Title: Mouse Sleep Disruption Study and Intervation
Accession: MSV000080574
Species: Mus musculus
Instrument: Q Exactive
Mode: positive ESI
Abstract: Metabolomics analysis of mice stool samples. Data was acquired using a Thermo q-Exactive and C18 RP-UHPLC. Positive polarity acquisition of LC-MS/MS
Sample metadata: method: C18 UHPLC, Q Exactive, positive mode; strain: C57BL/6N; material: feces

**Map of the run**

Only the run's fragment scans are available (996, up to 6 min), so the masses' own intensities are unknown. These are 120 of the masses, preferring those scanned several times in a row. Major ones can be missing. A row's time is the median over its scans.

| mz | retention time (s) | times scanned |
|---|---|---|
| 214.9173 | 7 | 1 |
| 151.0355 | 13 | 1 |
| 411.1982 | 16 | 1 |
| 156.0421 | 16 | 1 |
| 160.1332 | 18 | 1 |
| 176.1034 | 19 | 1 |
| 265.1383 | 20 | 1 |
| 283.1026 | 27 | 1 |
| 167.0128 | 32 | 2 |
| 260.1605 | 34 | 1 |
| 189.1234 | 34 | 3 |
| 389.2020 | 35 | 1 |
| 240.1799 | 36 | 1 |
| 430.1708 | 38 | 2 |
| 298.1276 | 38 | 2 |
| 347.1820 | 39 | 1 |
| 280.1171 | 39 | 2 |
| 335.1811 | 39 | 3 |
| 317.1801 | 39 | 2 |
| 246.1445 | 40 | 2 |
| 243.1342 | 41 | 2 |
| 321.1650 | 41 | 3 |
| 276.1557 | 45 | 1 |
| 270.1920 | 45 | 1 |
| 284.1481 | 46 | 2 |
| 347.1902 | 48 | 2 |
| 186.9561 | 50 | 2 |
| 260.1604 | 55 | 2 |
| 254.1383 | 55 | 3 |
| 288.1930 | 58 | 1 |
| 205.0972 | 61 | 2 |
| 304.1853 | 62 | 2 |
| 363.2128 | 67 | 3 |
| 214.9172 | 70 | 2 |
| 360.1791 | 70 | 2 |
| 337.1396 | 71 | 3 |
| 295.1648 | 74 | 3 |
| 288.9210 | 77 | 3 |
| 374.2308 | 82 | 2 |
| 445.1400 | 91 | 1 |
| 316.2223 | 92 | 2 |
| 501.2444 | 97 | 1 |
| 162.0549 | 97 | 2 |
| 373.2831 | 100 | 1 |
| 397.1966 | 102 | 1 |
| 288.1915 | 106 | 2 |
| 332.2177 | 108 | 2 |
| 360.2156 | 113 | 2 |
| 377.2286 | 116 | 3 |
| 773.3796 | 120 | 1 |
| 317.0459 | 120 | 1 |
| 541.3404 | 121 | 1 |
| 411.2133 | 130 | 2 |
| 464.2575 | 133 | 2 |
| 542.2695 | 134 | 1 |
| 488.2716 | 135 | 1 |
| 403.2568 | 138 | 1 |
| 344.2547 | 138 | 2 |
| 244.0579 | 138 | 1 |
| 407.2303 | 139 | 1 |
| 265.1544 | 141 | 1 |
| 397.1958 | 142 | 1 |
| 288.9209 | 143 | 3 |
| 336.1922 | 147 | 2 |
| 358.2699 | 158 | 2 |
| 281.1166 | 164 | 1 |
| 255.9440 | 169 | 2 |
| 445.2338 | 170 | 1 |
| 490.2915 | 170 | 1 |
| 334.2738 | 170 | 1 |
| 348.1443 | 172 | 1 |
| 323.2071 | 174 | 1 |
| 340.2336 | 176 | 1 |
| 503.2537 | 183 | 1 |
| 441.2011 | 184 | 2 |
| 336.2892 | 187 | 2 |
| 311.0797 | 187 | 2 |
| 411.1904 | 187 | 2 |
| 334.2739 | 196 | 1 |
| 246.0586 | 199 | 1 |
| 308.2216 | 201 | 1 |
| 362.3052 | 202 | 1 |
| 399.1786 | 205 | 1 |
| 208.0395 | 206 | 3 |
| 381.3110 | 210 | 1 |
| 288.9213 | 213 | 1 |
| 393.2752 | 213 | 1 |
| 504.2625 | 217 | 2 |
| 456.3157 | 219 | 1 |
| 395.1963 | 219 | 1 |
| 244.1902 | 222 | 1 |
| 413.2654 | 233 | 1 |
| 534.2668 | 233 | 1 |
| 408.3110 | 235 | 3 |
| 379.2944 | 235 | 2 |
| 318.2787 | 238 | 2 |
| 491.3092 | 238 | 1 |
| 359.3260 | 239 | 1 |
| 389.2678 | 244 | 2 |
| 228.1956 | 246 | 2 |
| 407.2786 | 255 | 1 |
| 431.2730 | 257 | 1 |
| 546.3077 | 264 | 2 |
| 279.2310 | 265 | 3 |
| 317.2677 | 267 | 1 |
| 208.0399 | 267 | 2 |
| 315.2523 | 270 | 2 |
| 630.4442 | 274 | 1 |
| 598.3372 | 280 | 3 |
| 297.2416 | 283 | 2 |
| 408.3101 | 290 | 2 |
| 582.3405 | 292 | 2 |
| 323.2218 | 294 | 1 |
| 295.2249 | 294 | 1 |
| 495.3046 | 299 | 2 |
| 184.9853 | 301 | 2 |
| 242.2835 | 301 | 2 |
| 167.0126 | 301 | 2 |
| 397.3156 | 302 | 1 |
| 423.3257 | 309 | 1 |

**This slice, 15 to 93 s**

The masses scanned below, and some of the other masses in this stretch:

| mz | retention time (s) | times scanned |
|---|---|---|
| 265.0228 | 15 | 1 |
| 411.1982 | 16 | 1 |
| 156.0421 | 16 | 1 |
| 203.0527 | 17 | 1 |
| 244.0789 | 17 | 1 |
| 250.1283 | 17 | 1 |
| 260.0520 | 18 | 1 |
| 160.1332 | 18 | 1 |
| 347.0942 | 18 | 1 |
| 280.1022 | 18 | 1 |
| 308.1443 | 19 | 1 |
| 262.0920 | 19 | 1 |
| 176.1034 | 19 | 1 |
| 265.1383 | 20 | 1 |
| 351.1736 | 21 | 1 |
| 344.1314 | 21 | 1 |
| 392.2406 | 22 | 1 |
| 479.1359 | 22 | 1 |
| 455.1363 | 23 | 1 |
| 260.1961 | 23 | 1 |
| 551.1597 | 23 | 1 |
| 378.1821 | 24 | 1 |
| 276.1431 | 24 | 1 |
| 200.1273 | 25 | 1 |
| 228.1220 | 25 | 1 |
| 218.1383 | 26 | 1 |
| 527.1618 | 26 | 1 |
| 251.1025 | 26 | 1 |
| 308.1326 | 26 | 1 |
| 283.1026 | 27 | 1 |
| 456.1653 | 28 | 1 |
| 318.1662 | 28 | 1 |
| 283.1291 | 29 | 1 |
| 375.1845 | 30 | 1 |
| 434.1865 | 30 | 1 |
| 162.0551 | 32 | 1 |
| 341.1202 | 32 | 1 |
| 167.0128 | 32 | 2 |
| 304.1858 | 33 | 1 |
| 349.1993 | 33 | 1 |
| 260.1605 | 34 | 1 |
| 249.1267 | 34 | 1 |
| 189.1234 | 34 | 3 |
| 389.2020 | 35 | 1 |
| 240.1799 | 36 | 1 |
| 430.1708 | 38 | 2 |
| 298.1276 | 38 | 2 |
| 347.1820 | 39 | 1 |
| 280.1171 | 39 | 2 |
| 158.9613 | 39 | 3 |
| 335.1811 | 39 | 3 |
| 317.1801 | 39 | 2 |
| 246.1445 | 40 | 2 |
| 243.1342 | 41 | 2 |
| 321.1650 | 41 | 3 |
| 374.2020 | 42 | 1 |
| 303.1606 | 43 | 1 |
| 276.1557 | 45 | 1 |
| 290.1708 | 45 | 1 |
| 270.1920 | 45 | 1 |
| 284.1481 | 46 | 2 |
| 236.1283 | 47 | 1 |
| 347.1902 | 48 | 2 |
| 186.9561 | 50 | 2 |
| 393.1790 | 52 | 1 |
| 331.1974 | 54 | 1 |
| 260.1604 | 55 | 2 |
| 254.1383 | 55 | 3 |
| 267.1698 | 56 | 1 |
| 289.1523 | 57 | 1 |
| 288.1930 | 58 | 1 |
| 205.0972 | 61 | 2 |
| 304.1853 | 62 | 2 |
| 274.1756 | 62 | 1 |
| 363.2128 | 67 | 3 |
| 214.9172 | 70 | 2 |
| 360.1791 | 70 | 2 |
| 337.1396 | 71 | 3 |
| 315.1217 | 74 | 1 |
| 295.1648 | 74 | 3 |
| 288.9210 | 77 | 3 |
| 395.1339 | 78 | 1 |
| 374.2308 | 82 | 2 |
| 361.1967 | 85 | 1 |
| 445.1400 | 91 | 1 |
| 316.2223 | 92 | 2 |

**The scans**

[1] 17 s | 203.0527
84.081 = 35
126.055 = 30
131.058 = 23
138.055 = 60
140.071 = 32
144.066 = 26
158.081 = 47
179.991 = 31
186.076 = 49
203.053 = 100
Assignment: By mass alone: 138.055 C7H8NO2+, 126.055 C6H8NO2+.

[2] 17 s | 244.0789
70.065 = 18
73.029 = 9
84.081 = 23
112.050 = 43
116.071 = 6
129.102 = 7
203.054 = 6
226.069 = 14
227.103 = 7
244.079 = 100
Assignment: Likely formula C8H15NO6 ([M+Na]+, ion C8H15NNaO6+). Likely class: Organooxygen compounds.
Candidates for C8H15NO6 [M+Na]+, with the chance of each:
  N-acetylglucosamine, CC(=O)NC1C(O)OC(CO)C(O)C1O (0.25)
  CN(C=O)C1C(O)OC(CO)C(O)C1O (0.14)
  N-Acetyl-D-Mannosamine, CC(=O)NC(C=O)C(O)C(O)C(O)CO (0.09)
  none of these (0.52)
Peak formulas, by exact mass:
  m/z 70.065 C4H8N+
  m/z 73.029 C3H5O2+
  m/z 84.081 C5H10N+
  m/z 116.071 C5H10NO2+
  m/z 203.054 C8H11O6+
  m/z 226.069 C8H13NNaO5+
  m/z 244.079 precursor

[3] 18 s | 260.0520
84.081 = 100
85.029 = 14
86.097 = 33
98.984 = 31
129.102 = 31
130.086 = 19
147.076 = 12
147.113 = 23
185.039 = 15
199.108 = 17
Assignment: Elutes with scan 2, and the two masses fit one molecule, C8H15NO6, as [M+Na]+ there and [M+K]+ here. From this scan alone: Best ion formula, uncertain: C6H15NO8P+.
Peak formulas, by exact mass:
  m/z 84.081 C5H10N+
  m/z 85.029 C4H5O2+
  m/z 86.097 C5H12N+
  m/z 98.984 H4O4P+
  m/z 130.086 C6H12NO2+

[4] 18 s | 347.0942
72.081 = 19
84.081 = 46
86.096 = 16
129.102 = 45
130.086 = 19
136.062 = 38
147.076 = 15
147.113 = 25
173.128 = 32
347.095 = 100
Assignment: By mass alone: 147.076 C5H11N2O3+, 130.086 C6H12NO2+, 129.102 C6H13N2O+, 86.096 C5H12N+, 84.081 C5H10N+, 72.081 C4H10N+. Commonly read as 86.096 (leucine or isoleucine immonium), 84.081 (lysine or pipecolate immonium), though other structures fit. Tentative formulas, best first: C10H15N6O8+, score 0.15.

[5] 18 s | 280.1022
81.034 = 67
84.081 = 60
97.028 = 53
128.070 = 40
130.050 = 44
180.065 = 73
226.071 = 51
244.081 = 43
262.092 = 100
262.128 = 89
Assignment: Likely formula C10H17NO8 ([M+H]+, ion C10H18NO8+). A better scan would help confirm this.
Candidates for C10H17NO8 [M+H]+, with the chance of each:
  O=C(O)CCC(NCC1(O)OCC(O)C1O)C(=O)O (in silico) (0.06)
  O=C(O)CCC(NCC(=O)C(O)C(O)CO)C(=O)O (in silico) (0.03)
  NC(CCC(=O)O)C(=O)OCC1OC(O)C(O)C1O (0.03)
  none of these (0.88)
Peak formulas, by exact mass:
  m/z 81.034 C5H5O+
  m/z 84.081 C5H10N+
  m/z 97.028 C5H5O2+
  m/z 128.070 C6H10NO2+
  m/z 130.050 C5H8NO3+
  m/z 180.065 C9H10NO3+
  m/z 226.071 C10H12NO5+
  m/z 244.081 C10H14NO6+
  m/z 262.092 C10H16NO7+

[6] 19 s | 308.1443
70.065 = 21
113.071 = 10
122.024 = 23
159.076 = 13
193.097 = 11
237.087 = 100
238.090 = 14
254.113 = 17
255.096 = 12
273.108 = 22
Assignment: Mass differences fit H2O + NH3 to 273.108, 3 H2O to 254.113. By mass alone: 159.076 C6H11N2O3+, 113.071 C5H9N2O+, 70.065 C4H8N+. Commonly read as 70.065 (proline immonium), though other structures fit.

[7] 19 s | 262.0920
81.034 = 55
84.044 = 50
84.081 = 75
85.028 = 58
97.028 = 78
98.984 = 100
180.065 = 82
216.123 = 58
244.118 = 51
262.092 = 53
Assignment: Elutes with scan 5, and together they fit one molecule, C10H17NO8, as [M+H]+ there and [M+H-H2O]+ here. The ion is then C10H16NO7+.
Peak formulas, by exact mass:
  m/z 81.034 C5H5O+
  m/z 84.044 C4H6NO+
  m/z 84.081 C5H10N+
  m/z 85.028 C4H5O2+
  m/z 97.028 C5H5O2+
  m/z 180.065 C9H10NO3+
  m/z 262.092 precursor

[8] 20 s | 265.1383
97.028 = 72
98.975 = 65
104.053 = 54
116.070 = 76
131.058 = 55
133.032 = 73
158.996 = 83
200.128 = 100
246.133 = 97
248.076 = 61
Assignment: Best ion formula, uncertain: C10H21N2O6+. Another ion of the same compound would help confirm this.

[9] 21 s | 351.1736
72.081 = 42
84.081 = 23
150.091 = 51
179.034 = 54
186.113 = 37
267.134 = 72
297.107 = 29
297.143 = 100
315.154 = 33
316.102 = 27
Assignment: Best ion formula, uncertain: C14H27N2O8+. A better scan would help confirm this.
Peak formulas, by exact mass:
  m/z 72.081 C4H10N+
  m/z 84.081 C5H10N+
  m/z 150.091 C9H12NO+
  m/z 179.034 C9H7O4+
  m/z 186.113 C9H16NO3+
  m/z 267.134 C13H19N2O4+
  m/z 297.143 C14H21N2O5+
  m/z 315.154 C14H23N2O6+

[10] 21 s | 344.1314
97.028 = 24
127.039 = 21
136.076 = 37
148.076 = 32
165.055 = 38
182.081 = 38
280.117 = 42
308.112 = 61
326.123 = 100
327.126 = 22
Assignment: [M+H]+ of C15H21NO8; probably N-Fructosyl tyrosine, O=C(O)C(Cc1ccc(O)cc1)NCC1(O)OC(CO)C(O)C1O or a near isomer. Likely class: Carboxylic acids and derivatives.
Candidates for C15H21NO8 [M+H]+, with the chance of each:
  N-Fructosyl tyrosine, O=C(O)C(Cc1ccc(O)cc1)NCC1(O)OC(CO)C(O)C1O (0.27)
  N-(1-deoxy-fructopyranos-1-yl)-tyrosine betaine, O=C(O)C(Cc1ccc(O)cc1)NCC1(O)OCC(O)C(O)C1O (0.15)
  O=C(O)C(Cc1ccc(O)cc1)NCC(=O)C(O)C(O)C(O)CO (0.03)
  none of these (0.55)
Peak formulas, by exact mass:
  m/z 97.028 C5H5O2+
  m/z 127.039 C6H7O3+
  m/z 136.076 C8H10NO+
  m/z 148.076 C9H10NO+
  m/z 165.055 C9H9O3+
  m/z 182.081 C9H12NO3+
  m/z 280.117 C14H18NO5+
  m/z 308.112 C15H18NO6+
  m/z 326.123 C15H20NO7+

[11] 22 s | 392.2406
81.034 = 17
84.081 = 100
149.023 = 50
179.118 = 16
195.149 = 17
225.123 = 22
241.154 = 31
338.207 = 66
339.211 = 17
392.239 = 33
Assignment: By mass alone: 84.081 C5H10N+, 81.034 C5H5O+. Commonly read as 84.081 (lysine or pipecolate immonium), though other structures fit.

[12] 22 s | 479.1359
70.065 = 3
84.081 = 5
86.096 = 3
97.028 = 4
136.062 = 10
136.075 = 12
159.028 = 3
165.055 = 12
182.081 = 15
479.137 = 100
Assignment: By mass alone: 86.096 C5H12N+, 84.081 C5H10N+, 70.065 C4H8N+. Commonly read as 86.096 (leucine or isoleucine immonium), 84.081 (lysine or pipecolate immonium), 70.065 (proline immonium), though other structures fit.

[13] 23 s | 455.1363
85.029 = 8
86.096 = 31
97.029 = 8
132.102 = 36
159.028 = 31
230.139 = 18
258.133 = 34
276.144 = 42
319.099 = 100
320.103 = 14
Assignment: By mass alone: 132.102 C6H14NO2+, 97.029 C5H5O2+, 86.096 C5H12N+, 85.029 C4H5O2+. Commonly read as 86.096 (leucine or isoleucine immonium), though other structures fit.

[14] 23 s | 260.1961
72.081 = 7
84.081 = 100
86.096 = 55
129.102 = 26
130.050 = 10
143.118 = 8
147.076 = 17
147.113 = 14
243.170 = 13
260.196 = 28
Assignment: Likely formula C12H25N3O3 ([M+H]+, ion C12H26N3O3+). Likely class: Carboxylic acids and derivatives.
Candidates for C12H25N3O3 [M+H]+, with the chance of each:
  Lysyl-Isoleucine, CCC(C)C(NC(=O)C(N)CCCCN)C(=O)O (0.09)
  isoleucyl-lysine, CCC(C)C(N)C(=O)NC(CCCCN)C(=O)O (0.05)
  H-Lys-Leu-OH, CC(C)CC(NC(=O)C(N)CCCCN)C(=O)O (0.05)
  6-amino-2-(2-aminohexanoylamino)hexanoic acid, CCCCC(N)C(=O)NC(CCCCN)C(=O)O (0.03)
  none of these (0.78)
Peak formulas, by exact mass:
  m/z 72.081 C4H10N+
  m/z 84.081 C5H10N+
  m/z 86.096 C5H12N+
  m/z 129.102 C6H13N2O+
  m/z 130.050 C5H8NO3+
  m/z 143.118 C7H15N2O+
  m/z 147.076 C5H11N2O3+
  m/z 147.113 C6H15N2O2+
  m/z 243.170 C12H23N2O3+
  m/z 260.196 precursor

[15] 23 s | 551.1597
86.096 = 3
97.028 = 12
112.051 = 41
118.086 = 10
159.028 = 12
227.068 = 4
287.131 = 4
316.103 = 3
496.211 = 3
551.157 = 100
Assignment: By mass alone: 118.086 C5H12NO2+, 97.028 C5H5O2+, 86.096 C5H12N+.

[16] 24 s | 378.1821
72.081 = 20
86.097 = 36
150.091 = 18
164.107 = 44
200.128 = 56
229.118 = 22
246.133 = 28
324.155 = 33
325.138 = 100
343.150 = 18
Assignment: By mass alone: 164.107 C10H14NO+, 86.097 C5H12N+, 72.081 C4H10N+. Commonly read as 86.097 (leucine or isoleucine immonium), though other structures fit.

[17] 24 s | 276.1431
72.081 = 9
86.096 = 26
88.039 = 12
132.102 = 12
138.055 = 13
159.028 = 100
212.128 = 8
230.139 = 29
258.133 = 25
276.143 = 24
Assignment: Best ion formula, uncertain: C12H22NO6+. A better scan would help confirm this.
Peak formulas, by exact mass:
  m/z 72.081 C4H10N+
  m/z 86.096 C5H12N+
  m/z 88.039 C3H6NO2+
  m/z 132.102 C6H14NO2+
  m/z 138.055 C7H8NO2+
  m/z 159.028 C6H7O5+
  m/z 212.128 C11H18NO3+
  m/z 230.139 C11H20NO4+
  m/z 258.133 C12H20NO5+
  m/z 276.143 precursor

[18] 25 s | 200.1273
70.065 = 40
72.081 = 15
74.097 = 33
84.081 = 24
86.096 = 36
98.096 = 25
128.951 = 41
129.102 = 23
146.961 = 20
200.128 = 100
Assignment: The ion is C10H18NO3+.
Peak formulas, by exact mass:
  m/z 70.065 C4H8N+
  m/z 72.081 C4H10N+
  m/z 74.097 C4H12N+
  m/z 84.081 C5H10N+
  m/z 86.096 C5H12N+
  m/z 98.096 C6H12N+
  m/z 200.128 precursor

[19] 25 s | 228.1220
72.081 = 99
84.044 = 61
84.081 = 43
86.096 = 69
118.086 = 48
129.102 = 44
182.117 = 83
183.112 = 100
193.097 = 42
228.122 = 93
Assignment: The ion is C11H18NO4+. Likely class: Carboxylic acids and derivatives.
Peak formulas, by exact mass:
  m/z 72.081 C4H10N+
  m/z 84.044 C4H6NO+
  m/z 84.081 C5H10N+
  m/z 86.096 C5H12N+
  m/z 118.086 C5H12NO2+
  m/z 182.117 C10H16NO2+
  m/z 228.122 precursor

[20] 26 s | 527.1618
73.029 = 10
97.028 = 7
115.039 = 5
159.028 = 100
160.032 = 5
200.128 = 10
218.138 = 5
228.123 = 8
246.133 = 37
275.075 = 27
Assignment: Best ion formula, uncertain: C20H24N8NaO8+.
Peak formulas, by exact mass:
  m/z 73.029 C3H5O2+
  m/z 97.028 C5H5O2+
  m/z 115.039 C5H7O3+
  m/z 159.028 C5H4N4NaO+
  m/z 200.128 C10H18NO3+

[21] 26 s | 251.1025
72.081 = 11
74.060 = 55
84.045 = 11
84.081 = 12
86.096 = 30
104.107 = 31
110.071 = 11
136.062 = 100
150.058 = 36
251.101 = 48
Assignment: The ion is C12H15N2O4+. Another ion of the same compound would help confirm this.

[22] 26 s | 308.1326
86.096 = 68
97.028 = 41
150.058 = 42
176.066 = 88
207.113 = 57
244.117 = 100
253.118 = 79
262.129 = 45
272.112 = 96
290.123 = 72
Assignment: Likely formula C12H21NO8 ([M+H]+, ion C12H22NO8+). Likely class: Carboxylic acids and derivatives.
Candidates for C12H21NO8 [M+H]+, with the chance of each:
  CC(C)CC(NC(=O)C1OC(O)C(O)C(O)C1O)C(=O)O (in silico) (0.14)
  CCC(C)C(NC(=O)C1OC(O)C(O)C(O)C1O)C(=O)O (in silico) (0.03)
  none of these (0.83)
Peak formulas, by exact mass:
  m/z 86.096 C5H12N+
  m/z 97.028 C5H5O2+
  m/z 244.117 C11H18NO5+
  m/z 262.129 C11H20NO6+
  m/z 272.112 C12H18NO6+
  m/z 290.123 C12H20NO7+

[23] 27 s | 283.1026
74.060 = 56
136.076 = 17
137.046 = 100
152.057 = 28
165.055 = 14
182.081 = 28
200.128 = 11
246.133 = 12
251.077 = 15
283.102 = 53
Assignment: Mass differences fit CH4O to 251.077, C6H10O4 to 137.046. By mass alone: 137.046 C5H5N4O+, 74.060 C3H8NO+.

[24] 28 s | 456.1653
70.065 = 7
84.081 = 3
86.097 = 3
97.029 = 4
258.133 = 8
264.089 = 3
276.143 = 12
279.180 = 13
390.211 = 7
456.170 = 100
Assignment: By mass alone: 97.029 C5H5O2+, 86.097 C5H12N+, 84.081 C5H10N+, 70.065 C4H8N+. Commonly read as 86.097 (leucine or isoleucine immonium), 84.081 (lysine or pipecolate immonium), 70.065 (proline immonium), though other structures fit.

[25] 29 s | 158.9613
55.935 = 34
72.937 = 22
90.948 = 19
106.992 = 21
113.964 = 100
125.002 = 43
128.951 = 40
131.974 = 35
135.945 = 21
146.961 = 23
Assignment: Likely salt cluster ion.

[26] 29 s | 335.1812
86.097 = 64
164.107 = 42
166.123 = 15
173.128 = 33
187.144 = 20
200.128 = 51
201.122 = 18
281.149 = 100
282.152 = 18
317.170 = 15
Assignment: Mass differences fit H2O to 317.170, 3 H2O to 281.149, C6H10O5 to 173.128. Tentative formulas, best first: C14H27N2O7+, score 0.89. If right, neutral C14H26N2O7, [M+H]+. Assuming C14H27N2O7+: assigned ions: 317.170 C14H25N2O6+, 281.149 C14H21N2O4+, 200.128 C10H18NO3+, 187.144 C9H19N2O2+, 173.128 C8H17N2O2+, 166.123 C10H16NO+, 164.107 C10H14NO+, 86.097 C5H12N+.

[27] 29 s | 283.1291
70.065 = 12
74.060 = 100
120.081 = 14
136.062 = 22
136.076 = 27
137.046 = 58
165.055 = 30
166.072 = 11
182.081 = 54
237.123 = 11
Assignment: [M+H]+ of C13H18N2O5; probably Thr-Tyr, CC(O)C(N)C(=O)NC(Cc1ccc(O)cc1)C(=O)O or a near isomer. Likely class: Carboxylic acids and derivatives.
Peak formulas, by exact mass:
  m/z 70.065 C4H8N+
  m/z 74.060 C3H8NO+
  m/z 120.081 C8H10N+
  m/z 136.076 C8H10NO+
  m/z 165.055 C9H9O3+
  m/z 182.081 C9H12NO3+
  m/z 237.123 C12H17N2O3+

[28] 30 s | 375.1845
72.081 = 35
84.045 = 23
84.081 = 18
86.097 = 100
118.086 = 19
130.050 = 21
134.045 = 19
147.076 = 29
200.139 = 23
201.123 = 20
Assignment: [M+H]+ of C15H26N4O7; a weak lead is Leu-Asp-Gln, CC(C)CC(N)C(=O)NC(CC(=O)O)C(=O)NC(CCC(N)=O)C(=O)O or something close to it. Likely class: Polypeptides.
Candidates for C15H26N4O7 [M+H]+, with the chance of each:
  Leu-Asp-Gln, CC(C)CC(N)C(=O)NC(CC(=O)O)C(=O)NC(CCC(N)=O)C(=O)O (0.16)
  none of these (0.84)
Peak formulas, by exact mass:
  m/z 72.081 C4H10N+
  m/z 84.045 C4H6NO+
  m/z 84.081 C5H10N+
  m/z 86.097 C5H12N+
  m/z 118.086 C5H12NO2+
  m/z 130.050 C5H8NO3+
  m/z 134.045 C4H8NO4+
  m/z 147.076 C5H11N2O3+
  m/z 200.139 C9H18N3O2+
  m/z 201.123 C9H17N2O3+

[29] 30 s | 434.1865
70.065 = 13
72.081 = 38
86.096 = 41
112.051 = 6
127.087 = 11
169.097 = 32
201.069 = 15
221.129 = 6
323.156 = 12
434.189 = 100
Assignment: Best ion formula, uncertain: C17H32N5O4S2+. A better scan would help confirm this.
Peak formulas, by exact mass:
  m/z 70.065 C4H8N+
  m/z 72.081 C4H10N+
  m/z 86.096 C5H12N+
  m/z 112.051 C4H6N3O+
  m/z 127.087 C6H11N2O+
  m/z 169.097 C8H13N2O2+
  m/z 221.129 C12H17N2O2+
  m/z 323.156 C12H27N4O2S2+
  m/z 434.189 precursor

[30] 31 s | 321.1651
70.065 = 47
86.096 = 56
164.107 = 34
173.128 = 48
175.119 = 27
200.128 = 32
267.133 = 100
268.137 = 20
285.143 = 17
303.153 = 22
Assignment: Likely formula C13H24N2O7 ([M+H]+, ion C13H25N2O7+). A better scan would help confirm this.
Peak formulas, by exact mass:
  m/z 70.065 C4H8N+
  m/z 86.096 C5H12N+
  m/z 164.107 C10H14NO+
  m/z 173.128 C8H17N2O2+
  m/z 200.128 C10H18NO3+
  m/z 267.133 C13H19N2O4+
  m/z 285.143 C13H21N2O5+

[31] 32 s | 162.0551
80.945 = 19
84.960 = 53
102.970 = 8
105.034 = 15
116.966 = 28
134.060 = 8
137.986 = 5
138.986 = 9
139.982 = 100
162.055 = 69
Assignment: Likely magnesium adduct ion: MgC3H12N3OS+.

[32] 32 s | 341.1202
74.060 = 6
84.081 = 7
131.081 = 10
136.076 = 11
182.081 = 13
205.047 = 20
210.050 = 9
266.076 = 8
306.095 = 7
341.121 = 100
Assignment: [M+Na]+ of C15H18N4O4; a weak lead is histidyltyrosine, NC(Cc1cnc[nH]1)C(=O)NC(Cc1ccc(O)cc1)C(=O)O or something close to it. A better scan would help confirm this.
Peak formulas, by exact mass:
  m/z 74.060 C3H8NO+
  m/z 84.081 C5H10N+
  m/z 131.081 C5H11N2O2+
  m/z 136.076 C8H10NO+
  m/z 182.081 C9H12NO3+
  m/z 205.047 C9H10NaO4+
  m/z 210.050 C8H8N3O4+
  m/z 266.076 C12H11N4NaO2+•
  m/z 341.121 precursor

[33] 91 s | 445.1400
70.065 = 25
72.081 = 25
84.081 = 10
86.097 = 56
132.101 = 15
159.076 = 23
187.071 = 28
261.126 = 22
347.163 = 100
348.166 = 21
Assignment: Best ion formula, uncertain: C15H30N2O9PS+.
Peak formulas, by exact mass:
  m/z 70.065 C4H8N+
  m/z 72.081 C4H10N+
  m/z 84.081 C5H10N+
  m/z 86.097 C5H12N+
  m/z 132.101 C6H14NO2+
  m/z 159.076 C6H11N2O3+
  m/z 261.126 C11H21N2O3S+
  m/z 347.163 C15H27N2O5S+

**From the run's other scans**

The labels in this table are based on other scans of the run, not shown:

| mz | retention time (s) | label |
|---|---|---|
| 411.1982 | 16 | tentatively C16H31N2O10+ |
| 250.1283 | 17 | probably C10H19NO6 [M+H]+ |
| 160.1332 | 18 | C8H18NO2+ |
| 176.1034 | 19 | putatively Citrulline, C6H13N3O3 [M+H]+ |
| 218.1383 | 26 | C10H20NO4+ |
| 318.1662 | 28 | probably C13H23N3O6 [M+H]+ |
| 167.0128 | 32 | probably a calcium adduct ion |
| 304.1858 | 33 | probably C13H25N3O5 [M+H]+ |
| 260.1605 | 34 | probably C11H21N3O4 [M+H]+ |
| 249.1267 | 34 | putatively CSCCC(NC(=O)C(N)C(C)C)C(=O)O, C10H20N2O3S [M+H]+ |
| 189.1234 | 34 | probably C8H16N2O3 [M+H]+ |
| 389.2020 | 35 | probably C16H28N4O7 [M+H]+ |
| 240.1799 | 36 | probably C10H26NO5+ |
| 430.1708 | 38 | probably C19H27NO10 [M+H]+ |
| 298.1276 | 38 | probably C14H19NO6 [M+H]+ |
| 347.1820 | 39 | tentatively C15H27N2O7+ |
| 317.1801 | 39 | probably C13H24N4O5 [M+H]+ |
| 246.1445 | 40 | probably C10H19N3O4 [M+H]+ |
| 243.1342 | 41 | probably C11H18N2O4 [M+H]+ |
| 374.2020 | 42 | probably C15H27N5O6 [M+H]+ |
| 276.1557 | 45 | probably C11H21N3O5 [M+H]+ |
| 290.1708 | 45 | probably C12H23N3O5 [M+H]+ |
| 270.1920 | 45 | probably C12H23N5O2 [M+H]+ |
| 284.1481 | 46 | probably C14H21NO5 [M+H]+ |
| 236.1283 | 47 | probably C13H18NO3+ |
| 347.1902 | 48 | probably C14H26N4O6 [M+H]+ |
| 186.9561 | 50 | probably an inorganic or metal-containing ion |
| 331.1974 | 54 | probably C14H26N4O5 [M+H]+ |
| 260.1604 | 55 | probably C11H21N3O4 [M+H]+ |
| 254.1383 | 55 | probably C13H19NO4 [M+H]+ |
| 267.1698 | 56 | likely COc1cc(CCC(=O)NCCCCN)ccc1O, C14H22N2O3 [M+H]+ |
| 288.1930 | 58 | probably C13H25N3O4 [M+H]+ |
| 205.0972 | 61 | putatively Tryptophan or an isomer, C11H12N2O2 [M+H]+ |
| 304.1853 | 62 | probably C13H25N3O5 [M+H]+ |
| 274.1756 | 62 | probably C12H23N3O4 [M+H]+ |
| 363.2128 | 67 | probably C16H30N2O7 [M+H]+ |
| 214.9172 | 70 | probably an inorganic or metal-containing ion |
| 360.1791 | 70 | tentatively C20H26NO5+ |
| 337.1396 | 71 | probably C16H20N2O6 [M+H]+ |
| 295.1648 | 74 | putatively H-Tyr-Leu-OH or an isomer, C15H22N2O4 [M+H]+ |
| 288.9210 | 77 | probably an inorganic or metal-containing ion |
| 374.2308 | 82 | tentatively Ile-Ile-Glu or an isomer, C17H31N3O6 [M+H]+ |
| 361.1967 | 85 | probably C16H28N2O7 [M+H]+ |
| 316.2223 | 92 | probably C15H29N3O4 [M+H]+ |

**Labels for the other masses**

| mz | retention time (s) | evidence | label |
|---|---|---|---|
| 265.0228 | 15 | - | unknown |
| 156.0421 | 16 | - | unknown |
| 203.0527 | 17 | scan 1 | unknown |
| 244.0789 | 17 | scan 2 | probably C8H15NO6 [M+Na]+ |
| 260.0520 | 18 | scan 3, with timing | tentatively C6H15NO8P+, though it may just be [M+K]+ of the molecule that gives 244.0789 (C8H15NO6) |
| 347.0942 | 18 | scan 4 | unknown |
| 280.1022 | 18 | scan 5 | probably C10H17NO8 [M+H]+ |
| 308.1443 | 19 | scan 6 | unknown |
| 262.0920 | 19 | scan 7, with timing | probably [M+H-H2O]+ of the molecule that gives 280.1022 (C10H17NO8) |
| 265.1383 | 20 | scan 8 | tentatively C10H21N2O6+ |
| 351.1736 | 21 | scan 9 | tentatively C14H27N2O8+ |
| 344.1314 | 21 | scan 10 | likely N-Fructosyl tyrosine or an isomer, C15H21NO8 [M+H]+ |
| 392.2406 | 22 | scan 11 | unknown |
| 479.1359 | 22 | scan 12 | unknown |
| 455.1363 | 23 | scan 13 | unknown |
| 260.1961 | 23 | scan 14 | probably C12H25N3O3 [M+H]+ |
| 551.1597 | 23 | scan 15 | unknown |
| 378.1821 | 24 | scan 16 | unknown |
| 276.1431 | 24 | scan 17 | tentatively C12H22NO6+ |
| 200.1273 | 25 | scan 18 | C10H18NO3+ |
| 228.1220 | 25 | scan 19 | C11H18NO4+ |
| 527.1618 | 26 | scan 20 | tentatively C20H24N8NaO8+ |
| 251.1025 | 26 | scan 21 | probably C12H15N2O4+ |
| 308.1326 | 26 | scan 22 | probably C12H21NO8 [M+H]+ |
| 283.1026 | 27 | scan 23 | unknown |
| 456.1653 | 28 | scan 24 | unknown |
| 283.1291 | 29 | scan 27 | likely Thr-Tyr or an isomer, C13H18N2O5 [M+H]+ |
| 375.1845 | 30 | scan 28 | tentatively Leu-Asp-Gln or an isomer, C15H26N4O7 [M+H]+ |
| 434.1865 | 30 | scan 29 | tentatively C17H32N5O4S2+ |
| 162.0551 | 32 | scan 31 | probably a magnesium adduct ion |
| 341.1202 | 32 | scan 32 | tentatively histidyltyrosine or an isomer, C15H18N4O4 [M+Na]+ |
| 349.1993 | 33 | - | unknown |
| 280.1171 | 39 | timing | probably [M+H-H2O]+ of the molecule that gives 298.1276 (C14H19NO6) |
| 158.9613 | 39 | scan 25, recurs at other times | probably a salt cluster ion (perhaps background, or a peak's tail) |
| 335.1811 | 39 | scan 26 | unknown |
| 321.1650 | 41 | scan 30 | probably C13H24N2O7 [M+H]+ |
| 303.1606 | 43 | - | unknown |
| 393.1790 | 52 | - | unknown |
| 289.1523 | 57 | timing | probably [M+Na]+ of the molecule that gives 267.1698 (likely COc1cc(CCC(=O)NCCCCN)ccc1O) |
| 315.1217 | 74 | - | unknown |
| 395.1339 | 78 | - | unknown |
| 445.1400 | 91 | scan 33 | tentatively C15H30N2O9PS+ |

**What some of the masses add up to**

- At 18 s, 2 masses probably come from one molecule, C10H17NO8: 280.1022 [M+H]+ and 262.0920 [M+H-H2O]+.
- At 38 s, 2 masses probably come from one molecule, C14H19NO6: 298.1276 [M+H]+ and 280.1171 [M+H-H2O]+.
- At 56 s, 2 masses probably come from one molecule, likely COc1cc(CCC(=O)NCCCCN)ccc1O (C14H22N2O3): 267.1698 [M+H]+ and 289.1523 [M+Na]+.